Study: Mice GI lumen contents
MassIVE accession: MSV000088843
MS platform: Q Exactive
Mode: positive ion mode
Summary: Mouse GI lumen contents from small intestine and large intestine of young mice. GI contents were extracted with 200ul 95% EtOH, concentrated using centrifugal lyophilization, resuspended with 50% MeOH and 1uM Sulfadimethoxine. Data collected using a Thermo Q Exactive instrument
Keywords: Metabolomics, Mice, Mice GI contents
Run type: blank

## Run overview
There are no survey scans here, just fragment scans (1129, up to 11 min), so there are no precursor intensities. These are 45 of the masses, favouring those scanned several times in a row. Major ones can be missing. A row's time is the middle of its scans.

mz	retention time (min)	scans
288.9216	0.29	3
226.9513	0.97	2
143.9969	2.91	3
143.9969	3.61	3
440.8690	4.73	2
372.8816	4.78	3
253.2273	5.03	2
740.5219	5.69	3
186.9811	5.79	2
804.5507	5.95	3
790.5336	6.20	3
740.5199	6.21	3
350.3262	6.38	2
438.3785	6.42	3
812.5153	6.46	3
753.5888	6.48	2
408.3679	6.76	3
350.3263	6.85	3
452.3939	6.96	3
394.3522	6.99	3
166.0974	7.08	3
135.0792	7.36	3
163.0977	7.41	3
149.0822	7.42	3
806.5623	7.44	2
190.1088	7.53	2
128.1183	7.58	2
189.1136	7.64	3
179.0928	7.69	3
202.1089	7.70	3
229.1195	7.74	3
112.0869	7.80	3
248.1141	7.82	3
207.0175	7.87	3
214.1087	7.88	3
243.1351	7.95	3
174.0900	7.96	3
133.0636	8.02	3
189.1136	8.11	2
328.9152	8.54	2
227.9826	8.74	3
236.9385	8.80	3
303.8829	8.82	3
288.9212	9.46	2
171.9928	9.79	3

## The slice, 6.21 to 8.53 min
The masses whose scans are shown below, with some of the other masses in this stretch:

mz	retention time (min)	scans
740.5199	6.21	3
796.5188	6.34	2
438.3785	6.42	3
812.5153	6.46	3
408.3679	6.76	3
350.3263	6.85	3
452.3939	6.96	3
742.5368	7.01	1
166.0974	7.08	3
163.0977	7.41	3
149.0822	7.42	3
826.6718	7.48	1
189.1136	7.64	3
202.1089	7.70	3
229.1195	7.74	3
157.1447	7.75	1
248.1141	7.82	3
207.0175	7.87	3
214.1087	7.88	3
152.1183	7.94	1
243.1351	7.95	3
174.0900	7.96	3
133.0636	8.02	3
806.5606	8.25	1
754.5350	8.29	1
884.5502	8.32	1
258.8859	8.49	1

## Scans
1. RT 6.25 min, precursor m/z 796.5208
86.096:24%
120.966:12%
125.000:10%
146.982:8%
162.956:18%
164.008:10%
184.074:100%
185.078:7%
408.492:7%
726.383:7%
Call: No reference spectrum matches. Formula: undetermined. Small ions: 86.096 C5H12N+.

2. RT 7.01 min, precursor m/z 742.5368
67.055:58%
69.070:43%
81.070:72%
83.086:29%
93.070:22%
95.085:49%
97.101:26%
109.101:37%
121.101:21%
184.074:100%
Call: Best ion formula, uncertain: C41H77NO8P+. Confidence 0.54.
Fragment ions: m/z 184.074 C5H15NO4P+; m/z 121.101 C9H13+; m/z 109.101 C8H13+; m/z 97.101 C7H13+; m/z 95.085 C7H11+; m/z 93.070 C7H9+; m/z 83.086 C6H11+; m/z 81.070 C6H9+; m/z 69.070 C5H9+; m/z 67.055 C5H7+

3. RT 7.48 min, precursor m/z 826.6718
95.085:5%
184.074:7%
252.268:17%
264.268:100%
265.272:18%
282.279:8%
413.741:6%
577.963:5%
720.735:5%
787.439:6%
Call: Likely the lipid HexCer 42:2;O3 (C48H91NO9, [M+H]+). Confidence 0.86.
Fragment ions: m/z 282.279 C18H36NO+; m/z 264.268 C18H34N+; m/z 252.268 C17H34N+; m/z 95.085 C7H11+

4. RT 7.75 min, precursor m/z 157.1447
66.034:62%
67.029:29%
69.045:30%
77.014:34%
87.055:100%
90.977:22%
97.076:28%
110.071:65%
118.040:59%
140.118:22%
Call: Best ion formula, uncertain: C7H17N4+.

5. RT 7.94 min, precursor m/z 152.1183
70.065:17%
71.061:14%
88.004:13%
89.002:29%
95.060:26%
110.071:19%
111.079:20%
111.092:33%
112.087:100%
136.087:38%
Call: Best ion formula, uncertain: C8H14N3+. Confidence 0.71.
Fragment ions: m/z 136.087 C7H10N3+; m/z 112.087 C5H10N3+; m/z 111.092 C6H11N2+; m/z 110.071 C5H8N3+; m/z 95.060 C5H7N2+; m/z 71.061 C3H7N2+; m/z 70.065 C4H8N+

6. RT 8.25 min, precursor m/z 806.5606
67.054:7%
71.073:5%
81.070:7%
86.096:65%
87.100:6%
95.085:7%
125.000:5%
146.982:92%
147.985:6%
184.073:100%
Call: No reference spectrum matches. Formula: undetermined. Small ions: 95.085 C7H11+, 86.096 C5H12N+, 81.070 C6H9+, 67.054 C5H7+.

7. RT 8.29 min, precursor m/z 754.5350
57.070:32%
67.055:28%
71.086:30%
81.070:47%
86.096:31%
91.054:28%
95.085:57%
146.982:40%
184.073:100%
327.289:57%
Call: Best ion formula, uncertain: C40H78NNaO8P+. Confidence 0.65. Likely class: Glycerophospholipids.
Fragment ions: m/z 327.289 C20H39O3+; m/z 146.982 C2H5NaO4P+; m/z 95.085 C7H11+; m/z 91.054 C7H7+; m/z 86.096 C5H12N+; m/z 81.070 C6H9+; m/z 71.086 C5H11+; m/z 67.055 C5H7+; m/z 57.070 C4H9+

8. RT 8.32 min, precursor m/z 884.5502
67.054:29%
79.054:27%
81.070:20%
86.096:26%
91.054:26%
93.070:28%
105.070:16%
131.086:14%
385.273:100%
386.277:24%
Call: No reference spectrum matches. Formula: undetermined. Small ions: 131.086 C10H11+, 105.070 C8H9+, 93.070 C7H9+, 91.054 C7H7+, 86.096 C5H12N+, 81.070 C6H9+, 79.054 C6H7+, 67.054 C5H7+.

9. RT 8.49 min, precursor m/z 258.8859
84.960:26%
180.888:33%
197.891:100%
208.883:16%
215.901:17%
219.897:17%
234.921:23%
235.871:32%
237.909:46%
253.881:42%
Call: Likely inorganic or metal-containing ion. Confidence 0.80.

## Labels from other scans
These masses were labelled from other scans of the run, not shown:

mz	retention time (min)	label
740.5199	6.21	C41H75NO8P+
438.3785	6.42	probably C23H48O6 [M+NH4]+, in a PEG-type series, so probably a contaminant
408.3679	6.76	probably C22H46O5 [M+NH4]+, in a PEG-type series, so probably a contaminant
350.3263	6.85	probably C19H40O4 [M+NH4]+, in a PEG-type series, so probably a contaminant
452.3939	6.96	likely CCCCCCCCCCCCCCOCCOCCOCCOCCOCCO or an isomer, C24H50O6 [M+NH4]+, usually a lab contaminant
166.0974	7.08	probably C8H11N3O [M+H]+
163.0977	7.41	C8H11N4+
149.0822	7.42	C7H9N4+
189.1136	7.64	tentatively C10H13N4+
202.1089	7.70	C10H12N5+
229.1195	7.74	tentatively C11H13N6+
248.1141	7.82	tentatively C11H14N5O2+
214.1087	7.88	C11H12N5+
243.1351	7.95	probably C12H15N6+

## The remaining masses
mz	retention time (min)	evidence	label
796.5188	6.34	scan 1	unknown
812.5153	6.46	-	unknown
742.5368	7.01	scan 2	tentatively C41H77NO8P+
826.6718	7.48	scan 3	likely HexCer 42:2;O3, C48H91NO9 [M+H]+
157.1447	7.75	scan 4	tentatively C7H17N4+
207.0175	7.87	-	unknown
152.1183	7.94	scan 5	tentatively C8H14N3+
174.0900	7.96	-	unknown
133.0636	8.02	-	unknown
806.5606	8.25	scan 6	unknown
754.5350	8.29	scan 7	tentatively C40H78NNaO8P+
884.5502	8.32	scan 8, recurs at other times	unknown (perhaps background, or a peak's tail)
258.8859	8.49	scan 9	probably an inorganic or metal-containing ion